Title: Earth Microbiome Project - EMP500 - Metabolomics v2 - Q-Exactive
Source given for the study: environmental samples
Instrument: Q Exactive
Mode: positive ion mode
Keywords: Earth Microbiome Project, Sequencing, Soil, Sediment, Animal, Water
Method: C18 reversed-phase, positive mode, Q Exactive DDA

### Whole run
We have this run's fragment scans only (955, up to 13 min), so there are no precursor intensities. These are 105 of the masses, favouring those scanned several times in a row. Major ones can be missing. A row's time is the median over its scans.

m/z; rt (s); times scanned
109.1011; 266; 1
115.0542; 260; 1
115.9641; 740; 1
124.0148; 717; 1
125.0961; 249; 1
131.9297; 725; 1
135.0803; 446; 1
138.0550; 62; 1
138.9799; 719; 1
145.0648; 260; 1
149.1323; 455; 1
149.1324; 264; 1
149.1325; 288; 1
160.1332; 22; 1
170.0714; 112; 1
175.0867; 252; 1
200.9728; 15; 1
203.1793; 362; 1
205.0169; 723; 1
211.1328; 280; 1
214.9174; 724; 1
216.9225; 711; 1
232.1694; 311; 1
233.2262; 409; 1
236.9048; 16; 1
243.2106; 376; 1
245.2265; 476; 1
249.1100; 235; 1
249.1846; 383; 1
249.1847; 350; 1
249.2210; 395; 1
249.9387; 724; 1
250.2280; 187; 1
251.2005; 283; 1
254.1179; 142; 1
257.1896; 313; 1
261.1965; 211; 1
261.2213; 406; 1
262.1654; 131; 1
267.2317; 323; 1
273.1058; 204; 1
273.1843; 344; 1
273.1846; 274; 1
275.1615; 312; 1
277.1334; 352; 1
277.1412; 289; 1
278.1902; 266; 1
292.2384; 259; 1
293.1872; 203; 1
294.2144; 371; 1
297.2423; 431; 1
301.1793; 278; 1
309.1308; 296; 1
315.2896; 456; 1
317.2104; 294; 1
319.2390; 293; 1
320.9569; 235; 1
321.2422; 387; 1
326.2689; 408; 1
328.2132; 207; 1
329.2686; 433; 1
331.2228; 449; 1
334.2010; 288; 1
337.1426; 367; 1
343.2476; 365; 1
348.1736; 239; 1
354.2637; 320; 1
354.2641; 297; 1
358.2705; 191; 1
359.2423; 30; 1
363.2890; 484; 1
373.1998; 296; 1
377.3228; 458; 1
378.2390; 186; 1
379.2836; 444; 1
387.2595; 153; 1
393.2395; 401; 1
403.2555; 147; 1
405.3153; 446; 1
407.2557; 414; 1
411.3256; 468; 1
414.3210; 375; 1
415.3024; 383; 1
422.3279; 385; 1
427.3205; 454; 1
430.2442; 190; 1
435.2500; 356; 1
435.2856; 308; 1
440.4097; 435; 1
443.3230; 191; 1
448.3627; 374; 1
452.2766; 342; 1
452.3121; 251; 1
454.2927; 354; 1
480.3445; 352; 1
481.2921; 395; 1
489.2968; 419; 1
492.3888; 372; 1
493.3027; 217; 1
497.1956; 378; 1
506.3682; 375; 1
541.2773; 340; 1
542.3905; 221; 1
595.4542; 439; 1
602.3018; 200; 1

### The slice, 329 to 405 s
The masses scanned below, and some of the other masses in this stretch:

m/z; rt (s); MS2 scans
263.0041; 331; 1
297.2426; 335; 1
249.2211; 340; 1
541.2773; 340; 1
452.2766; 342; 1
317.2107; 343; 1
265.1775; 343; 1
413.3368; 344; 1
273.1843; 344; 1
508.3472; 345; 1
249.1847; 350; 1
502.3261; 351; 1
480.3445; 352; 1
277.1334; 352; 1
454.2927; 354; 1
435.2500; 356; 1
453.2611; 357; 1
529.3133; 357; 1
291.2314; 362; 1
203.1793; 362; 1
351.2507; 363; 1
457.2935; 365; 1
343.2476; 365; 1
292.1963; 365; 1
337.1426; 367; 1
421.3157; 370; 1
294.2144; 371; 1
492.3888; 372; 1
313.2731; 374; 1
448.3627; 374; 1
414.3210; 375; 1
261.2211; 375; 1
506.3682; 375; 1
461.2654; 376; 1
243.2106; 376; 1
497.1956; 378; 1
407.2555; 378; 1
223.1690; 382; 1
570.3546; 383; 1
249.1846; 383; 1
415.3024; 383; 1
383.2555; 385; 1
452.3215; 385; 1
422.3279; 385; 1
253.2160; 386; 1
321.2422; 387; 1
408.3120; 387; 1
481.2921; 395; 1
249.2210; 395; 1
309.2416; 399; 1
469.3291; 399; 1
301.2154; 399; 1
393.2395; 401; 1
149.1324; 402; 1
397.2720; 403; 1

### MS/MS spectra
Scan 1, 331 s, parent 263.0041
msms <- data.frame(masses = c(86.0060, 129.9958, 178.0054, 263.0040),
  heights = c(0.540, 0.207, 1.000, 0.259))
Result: C12H8ClN2OS+; most likely C12H7ClN2OS as [M+H]+. No structure assigned.

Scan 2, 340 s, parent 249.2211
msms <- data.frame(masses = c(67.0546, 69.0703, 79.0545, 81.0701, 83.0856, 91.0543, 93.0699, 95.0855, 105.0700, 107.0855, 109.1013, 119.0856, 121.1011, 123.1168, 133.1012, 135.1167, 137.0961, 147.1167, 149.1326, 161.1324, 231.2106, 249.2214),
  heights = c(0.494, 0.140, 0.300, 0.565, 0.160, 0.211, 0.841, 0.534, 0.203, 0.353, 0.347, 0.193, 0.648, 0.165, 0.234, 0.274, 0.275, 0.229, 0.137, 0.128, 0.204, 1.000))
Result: Fragments: 121.1011 C9H13+, 93.0699 C7H9+, 81.0701 C6H9+. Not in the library, but it fragments like FA 18:4 offset by -27.9949 = -CO. That gives C17H28O ([M+H]+). The formula is firmer than the structure.

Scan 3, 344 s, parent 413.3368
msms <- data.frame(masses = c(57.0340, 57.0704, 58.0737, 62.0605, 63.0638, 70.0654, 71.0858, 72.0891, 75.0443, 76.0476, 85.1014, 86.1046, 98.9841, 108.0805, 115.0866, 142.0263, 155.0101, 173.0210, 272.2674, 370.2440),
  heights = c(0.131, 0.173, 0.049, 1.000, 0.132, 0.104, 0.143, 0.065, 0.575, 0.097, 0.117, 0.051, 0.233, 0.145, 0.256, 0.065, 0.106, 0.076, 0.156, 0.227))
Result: C23H45N2O4+; most likely C23H44N2O4 as [M+H]+. No structure assigned. A better scan would help confirm this.

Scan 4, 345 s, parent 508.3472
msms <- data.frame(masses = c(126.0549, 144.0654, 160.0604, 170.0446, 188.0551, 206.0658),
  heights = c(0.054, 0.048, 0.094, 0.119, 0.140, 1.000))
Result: Fragments with one fitting formula: 170.0446 C7H8NO4+, 160.0604 C6H10NO4+, 126.0549 C6H8NO2+.

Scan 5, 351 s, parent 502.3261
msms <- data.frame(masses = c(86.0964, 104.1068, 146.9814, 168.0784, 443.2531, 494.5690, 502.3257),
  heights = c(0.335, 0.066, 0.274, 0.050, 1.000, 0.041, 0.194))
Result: C24H50NNaO6P+; most likely C24H50NO6P as [M+Na]+. No structure assigned.

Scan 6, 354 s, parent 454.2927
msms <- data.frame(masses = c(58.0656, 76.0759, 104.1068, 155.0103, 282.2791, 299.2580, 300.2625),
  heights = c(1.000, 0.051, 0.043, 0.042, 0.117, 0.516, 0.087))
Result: C21H45NO7P+; most likely C21H44NO7P as [M+H]+. No structure assigned.
Structure candidates for C21H44NO7P [M+H]+, most likely first:
  CCC(C)CCCCCCCCCCC(=O)OCC(O)COP(=O)(O)OCCNC (0.14)
  CCCCCCCCCCCCCCC(=O)OCC(O)COP(=O)(O)OCCNC (in silico) (0.12)
  not listed (0.74)

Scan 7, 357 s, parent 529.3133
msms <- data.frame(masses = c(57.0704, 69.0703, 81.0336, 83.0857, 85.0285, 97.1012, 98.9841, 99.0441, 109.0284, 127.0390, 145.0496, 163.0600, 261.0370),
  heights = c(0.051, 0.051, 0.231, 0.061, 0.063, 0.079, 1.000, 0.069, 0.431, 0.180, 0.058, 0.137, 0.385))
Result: Fragments with one fitting formula: 163.0600 C6H11O5+, 127.0390 C6H7O3+, 109.0284 C6H5O2+, 97.1012 C7H13+, 81.0336 C5H5O+. Tentative formulas, best first: C24H50O10P+ 0.37; C29H46NaO7+ 0.18.

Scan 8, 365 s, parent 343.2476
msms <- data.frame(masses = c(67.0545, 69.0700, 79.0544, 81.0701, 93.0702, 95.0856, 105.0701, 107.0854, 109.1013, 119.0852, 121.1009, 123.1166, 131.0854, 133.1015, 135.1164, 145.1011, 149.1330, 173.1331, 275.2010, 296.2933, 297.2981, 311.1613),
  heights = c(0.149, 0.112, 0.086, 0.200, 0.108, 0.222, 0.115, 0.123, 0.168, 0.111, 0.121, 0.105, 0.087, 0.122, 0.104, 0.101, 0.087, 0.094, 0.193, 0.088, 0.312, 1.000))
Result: The ion is C19H35O5+. Another ion of the same compound would help confirm this.

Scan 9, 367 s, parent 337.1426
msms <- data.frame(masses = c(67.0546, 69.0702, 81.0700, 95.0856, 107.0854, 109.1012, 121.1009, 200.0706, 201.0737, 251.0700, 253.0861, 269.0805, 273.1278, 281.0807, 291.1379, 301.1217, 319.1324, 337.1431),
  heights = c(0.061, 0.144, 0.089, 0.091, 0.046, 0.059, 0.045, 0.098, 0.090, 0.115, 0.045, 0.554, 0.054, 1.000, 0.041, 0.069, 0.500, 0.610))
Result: Mass differences fit H2O to 319.1324, C4H8 to 281.0807, C5H8 to 269.0805. Fragments: 319.1324 C21H19O3+, 281.0807 C17H13O4+, 269.0805 C16H13O4+, 69.0702 C5H9+. Ion formula probably C21H21O4+.

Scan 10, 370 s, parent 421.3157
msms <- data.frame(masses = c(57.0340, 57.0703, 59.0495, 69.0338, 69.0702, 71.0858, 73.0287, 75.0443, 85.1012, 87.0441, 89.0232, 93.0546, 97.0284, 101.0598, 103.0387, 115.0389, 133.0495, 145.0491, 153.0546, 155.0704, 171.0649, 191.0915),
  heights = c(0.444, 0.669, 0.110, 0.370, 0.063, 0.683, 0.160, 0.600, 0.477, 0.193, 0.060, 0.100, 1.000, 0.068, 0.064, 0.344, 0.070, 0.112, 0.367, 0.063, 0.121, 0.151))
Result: C22H45O7+; most likely C22H44O7 as [M+H]+. No structure assigned.
Structure candidates for C22H44O7 [M+H]+, most likely first:
  CCCCCCCCCCCCCCOCC(O)COC1C(O)C(O)C(O)C1O (in silico) (0.14)
  not listed (0.86)

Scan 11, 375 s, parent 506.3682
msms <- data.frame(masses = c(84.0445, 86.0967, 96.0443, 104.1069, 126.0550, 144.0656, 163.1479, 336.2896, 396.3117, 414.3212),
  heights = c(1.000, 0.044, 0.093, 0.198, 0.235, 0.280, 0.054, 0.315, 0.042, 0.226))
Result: Fragment formulas: 144.0656 C6H10NO3+, 84.0445 C4H6NO+. C26H52NO8+; most likely C26H51NO8 as [M+H]+. No structure assigned.

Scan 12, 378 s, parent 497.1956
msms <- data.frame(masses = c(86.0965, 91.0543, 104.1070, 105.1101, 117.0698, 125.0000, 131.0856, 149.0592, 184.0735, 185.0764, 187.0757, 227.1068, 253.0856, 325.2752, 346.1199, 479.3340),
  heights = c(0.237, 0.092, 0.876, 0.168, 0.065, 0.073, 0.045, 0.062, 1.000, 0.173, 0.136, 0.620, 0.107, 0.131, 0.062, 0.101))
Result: Fragments with one fitting formula: 117.0698 C9H9+, 104.1070 C5H14NO+, 91.0543 C7H7+, 86.0965 C5H12N+. Often a marker: 104.1070 (choline); isomers are possible. Tentative formulas, best first: C23H33N2O8S+ 0.11.

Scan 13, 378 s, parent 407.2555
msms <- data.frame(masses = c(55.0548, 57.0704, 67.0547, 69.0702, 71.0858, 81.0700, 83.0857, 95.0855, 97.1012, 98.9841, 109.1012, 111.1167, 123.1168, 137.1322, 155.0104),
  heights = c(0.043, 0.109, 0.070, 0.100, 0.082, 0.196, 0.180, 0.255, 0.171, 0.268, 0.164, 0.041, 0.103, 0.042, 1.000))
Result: Assigned product ions: 155.0104 C3H8O5P+, 98.9841 H4O4P+, 95.0855 C7H11+, 81.0700 C6H9+. The ion is C20H40O6P+.

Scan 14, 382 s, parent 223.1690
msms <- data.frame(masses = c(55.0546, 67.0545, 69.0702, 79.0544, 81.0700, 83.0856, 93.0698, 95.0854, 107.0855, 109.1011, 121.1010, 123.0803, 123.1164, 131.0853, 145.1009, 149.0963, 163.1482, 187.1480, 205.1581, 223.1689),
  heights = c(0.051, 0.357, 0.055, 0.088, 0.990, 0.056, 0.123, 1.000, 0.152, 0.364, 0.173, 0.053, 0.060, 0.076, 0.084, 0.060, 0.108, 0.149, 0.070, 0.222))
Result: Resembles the [M+H-H2O]+ spectrum of FA 17:2;O (m/z 265.2162); the precursor differs by -C3H6. That gives C14H23O2+. Treat the relationship as a lead only.

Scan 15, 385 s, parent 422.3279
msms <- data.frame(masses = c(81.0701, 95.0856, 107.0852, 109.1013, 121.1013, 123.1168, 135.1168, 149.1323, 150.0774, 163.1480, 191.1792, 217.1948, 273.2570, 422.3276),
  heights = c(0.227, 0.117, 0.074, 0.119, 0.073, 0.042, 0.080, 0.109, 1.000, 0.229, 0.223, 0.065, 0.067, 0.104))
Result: C26H40N5+; most likely C26H40N5 as [M]+. No structure assigned.
Structure candidates for C26H40N5 [M]+, most likely first:
  CC(=CC[n+]1cn(C)c2ncnc(N)c21)CCC1(C)C(C)CCC2(C)C(C)=CCCC21 (0.17)
  CC(=CCn1c[n+](C)c2ncnc(N)c21)CCC1(C)C2=CCCC(C)(C)C2CCC1C (0.13)
  CC(=CCn1c[n+](C)c2c(N)ncnc21)CCC1(C)C(C)CCC2(C)C(C)=CCCC21 (0.12)
  agelasine D, C=C1CCC2C(C)(C)CCCC2(C)C1CCC(C)=CCn1c[n+](C)c2ncnc(N)c21 (0.07)
  CC(=CC[N+]1=CN(C)c2nncc(N)c21)CCC1(C)C2=CCCC(C)(C)C2CCC1C (0.07)
  not listed (0.44)

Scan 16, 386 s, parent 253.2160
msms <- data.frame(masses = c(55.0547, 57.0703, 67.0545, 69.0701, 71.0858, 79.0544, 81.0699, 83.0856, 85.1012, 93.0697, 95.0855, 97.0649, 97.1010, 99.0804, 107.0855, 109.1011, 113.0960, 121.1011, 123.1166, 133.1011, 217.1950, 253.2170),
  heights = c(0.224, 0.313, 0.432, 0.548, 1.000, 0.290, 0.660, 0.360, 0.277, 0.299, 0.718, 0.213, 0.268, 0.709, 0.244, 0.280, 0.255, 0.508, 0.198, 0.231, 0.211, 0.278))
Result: Peaks explained: 121.1011 C9H13+, 99.0804 C6H11O+, 95.0855 C7H11+, 81.0699 C6H9+, 71.0858 C5H11+, 69.0701 C5H9+. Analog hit: FA 18:2;O | [M+H-H2O]+ | delta -26.0157 | -C2H2. Ion formula C16H29O2+. Treat the relationship as a lead only.

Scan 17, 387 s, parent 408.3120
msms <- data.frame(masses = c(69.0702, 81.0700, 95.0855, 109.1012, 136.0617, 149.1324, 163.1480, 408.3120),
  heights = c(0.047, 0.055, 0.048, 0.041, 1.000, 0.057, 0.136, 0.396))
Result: Fragment formulas: 163.1480 C12H19+, 149.1324 C11H17+, 136.0617 C5H6N5+, 81.0700 C6H9+. C25H38N5+; most likely C25H37N5 as [M+H]+. No structure assigned.
Structure candidates for C25H37N5 [M+H]+, most likely first:
  C=C1CCC2C(C)(C)CCCC2(C)C1CCC(C)=CCn1cnc2ncnc(N)c21 (in silico) (0.07)
  CC(C)=CCCC(C)=CCCC(C)=CCCC(C)=CCn1cnc2ncnc(N)c21 (0.05)
  CC(=CCn1cnc2ncnc(N)c21)CCC1(C)C(C)CCC2(C)C(C)=CCCC21 (in silico) (0.04)
  CC(=CCn1cnc2ncnc(N)c21)CCC1(C)C2=CCCC(C)(C)C2CCC1C (in silico) (0.03)
  not listed (0.81)

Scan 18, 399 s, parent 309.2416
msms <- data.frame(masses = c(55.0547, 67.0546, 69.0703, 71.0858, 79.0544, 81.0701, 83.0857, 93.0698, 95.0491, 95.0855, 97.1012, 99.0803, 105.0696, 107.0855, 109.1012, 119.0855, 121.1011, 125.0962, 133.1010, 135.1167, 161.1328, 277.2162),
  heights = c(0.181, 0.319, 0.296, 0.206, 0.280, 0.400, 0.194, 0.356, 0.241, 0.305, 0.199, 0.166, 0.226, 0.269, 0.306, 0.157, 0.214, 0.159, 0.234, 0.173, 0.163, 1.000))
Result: Mass differences fit CH4O to 277.2162. Fragment formulas: 277.2162 C18H29O2+, 109.1012 C8H13+, 95.0855 C7H11+, 93.0698 C7H9+, 81.0701 C6H9+, 67.0546 C5H7+. A weak lead: FA 18:3;O methyl ester, C19H32O3, [M+H]+.

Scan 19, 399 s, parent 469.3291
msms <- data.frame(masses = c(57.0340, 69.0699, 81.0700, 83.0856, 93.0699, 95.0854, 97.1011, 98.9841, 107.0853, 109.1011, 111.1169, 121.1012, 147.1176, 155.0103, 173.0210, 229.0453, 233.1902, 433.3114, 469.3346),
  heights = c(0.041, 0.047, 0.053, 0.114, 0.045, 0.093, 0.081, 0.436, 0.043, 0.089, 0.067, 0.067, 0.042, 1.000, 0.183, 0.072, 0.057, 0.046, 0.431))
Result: Ion formula probably C30H45O4+. A better scan would help confirm this. Some main peaks are unassigned, so the spectrum may be mixed.

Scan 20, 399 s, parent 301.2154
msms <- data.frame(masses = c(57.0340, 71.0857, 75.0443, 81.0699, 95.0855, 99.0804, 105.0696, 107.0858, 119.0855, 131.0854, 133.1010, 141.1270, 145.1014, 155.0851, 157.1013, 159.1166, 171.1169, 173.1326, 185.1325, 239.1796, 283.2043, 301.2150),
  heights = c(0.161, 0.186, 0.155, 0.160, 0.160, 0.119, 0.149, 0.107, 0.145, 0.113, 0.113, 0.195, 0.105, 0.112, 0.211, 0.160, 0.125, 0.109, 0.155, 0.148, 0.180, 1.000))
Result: Mass differences fit H2O to 283.2043. Ion formula probably C20H29O2+.

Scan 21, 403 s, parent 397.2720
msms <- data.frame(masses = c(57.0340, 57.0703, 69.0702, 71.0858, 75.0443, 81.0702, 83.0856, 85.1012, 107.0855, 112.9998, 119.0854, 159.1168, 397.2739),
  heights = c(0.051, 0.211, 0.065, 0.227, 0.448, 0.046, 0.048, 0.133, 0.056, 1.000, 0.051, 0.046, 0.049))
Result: C19H42O6P+; most likely C19H41O6P as [M+H]+. No structure assigned.
Structure candidates for C19H41O6P [M+H]+, most likely first:
  CCCCCCCCCCCCCCCOCC(O)COP(=O)(O)OC (in silico) (0.13)
  not listed (0.87)

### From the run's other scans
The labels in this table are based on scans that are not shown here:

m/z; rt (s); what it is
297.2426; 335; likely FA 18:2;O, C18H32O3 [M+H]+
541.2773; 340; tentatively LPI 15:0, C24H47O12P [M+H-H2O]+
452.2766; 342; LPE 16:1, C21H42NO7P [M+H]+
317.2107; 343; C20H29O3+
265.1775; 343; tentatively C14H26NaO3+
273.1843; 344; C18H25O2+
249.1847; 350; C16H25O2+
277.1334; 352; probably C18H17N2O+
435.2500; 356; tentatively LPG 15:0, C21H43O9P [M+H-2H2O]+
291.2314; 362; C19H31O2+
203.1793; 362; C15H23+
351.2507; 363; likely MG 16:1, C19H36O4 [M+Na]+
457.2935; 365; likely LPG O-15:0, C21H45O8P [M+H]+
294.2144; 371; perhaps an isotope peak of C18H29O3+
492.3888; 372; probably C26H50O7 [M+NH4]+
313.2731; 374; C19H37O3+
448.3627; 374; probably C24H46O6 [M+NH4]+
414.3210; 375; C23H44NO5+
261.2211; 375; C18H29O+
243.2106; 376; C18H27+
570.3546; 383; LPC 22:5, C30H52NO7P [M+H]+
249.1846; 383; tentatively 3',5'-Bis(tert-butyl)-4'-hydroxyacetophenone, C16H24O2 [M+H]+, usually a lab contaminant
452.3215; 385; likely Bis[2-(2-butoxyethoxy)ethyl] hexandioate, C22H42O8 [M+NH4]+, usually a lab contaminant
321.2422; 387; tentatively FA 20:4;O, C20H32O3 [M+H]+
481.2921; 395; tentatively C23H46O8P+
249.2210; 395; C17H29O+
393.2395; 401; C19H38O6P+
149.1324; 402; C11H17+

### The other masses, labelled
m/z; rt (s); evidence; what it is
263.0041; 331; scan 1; probably C12H7ClN2OS [M+H]+
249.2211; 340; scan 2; probably C17H28O [M+H]+
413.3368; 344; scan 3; probably C23H44N2O4 [M+H]+
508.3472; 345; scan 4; no label
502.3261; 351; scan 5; probably C24H50NO6P [M+Na]+
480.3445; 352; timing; probably [M+H]+ of the molecule that gives 502.3261 (C24H50NO6P)
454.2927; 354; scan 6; probably C21H44NO7P [M+H]+
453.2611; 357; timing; probably [M+H-H2O]+ of the molecule that gives 435.2500 (tentatively LPG 15:0)
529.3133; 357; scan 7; no label
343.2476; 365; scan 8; probably C19H35O5+
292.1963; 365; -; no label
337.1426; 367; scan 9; tentatively C21H21O4+
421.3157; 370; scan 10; probably C22H44O7 [M+H]+
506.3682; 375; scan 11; probably C26H51NO8 [M+H]+
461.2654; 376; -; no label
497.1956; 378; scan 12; no label
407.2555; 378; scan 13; C20H40O6P+
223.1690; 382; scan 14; C14H23O2+
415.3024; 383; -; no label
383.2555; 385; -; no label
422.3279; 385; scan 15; probably C26H40N5 [M]+
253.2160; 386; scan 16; C16H29O2+
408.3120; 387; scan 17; probably C25H37N5 [M+H]+
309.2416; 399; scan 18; tentatively FA 18:3;O methyl ester, C19H32O3 [M+H]+
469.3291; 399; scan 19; tentatively C30H45O4+ (the spectrum may be mixed)
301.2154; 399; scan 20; tentatively C20H29O2+
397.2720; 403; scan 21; probably C19H41O6P [M+H]+

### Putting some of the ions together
- At 351 s, 2 masses probably come from one molecule, C24H50NO6P: 502.3261 [M+Na]+ and 480.3445 [M+H]+.
- At 356 s, 2 masses probably come from one molecule, tentatively LPG 15:0 (C21H43O9P): 435.2500 [M+H-2H2O]+ and 453.2611 [M+H-H2O]+.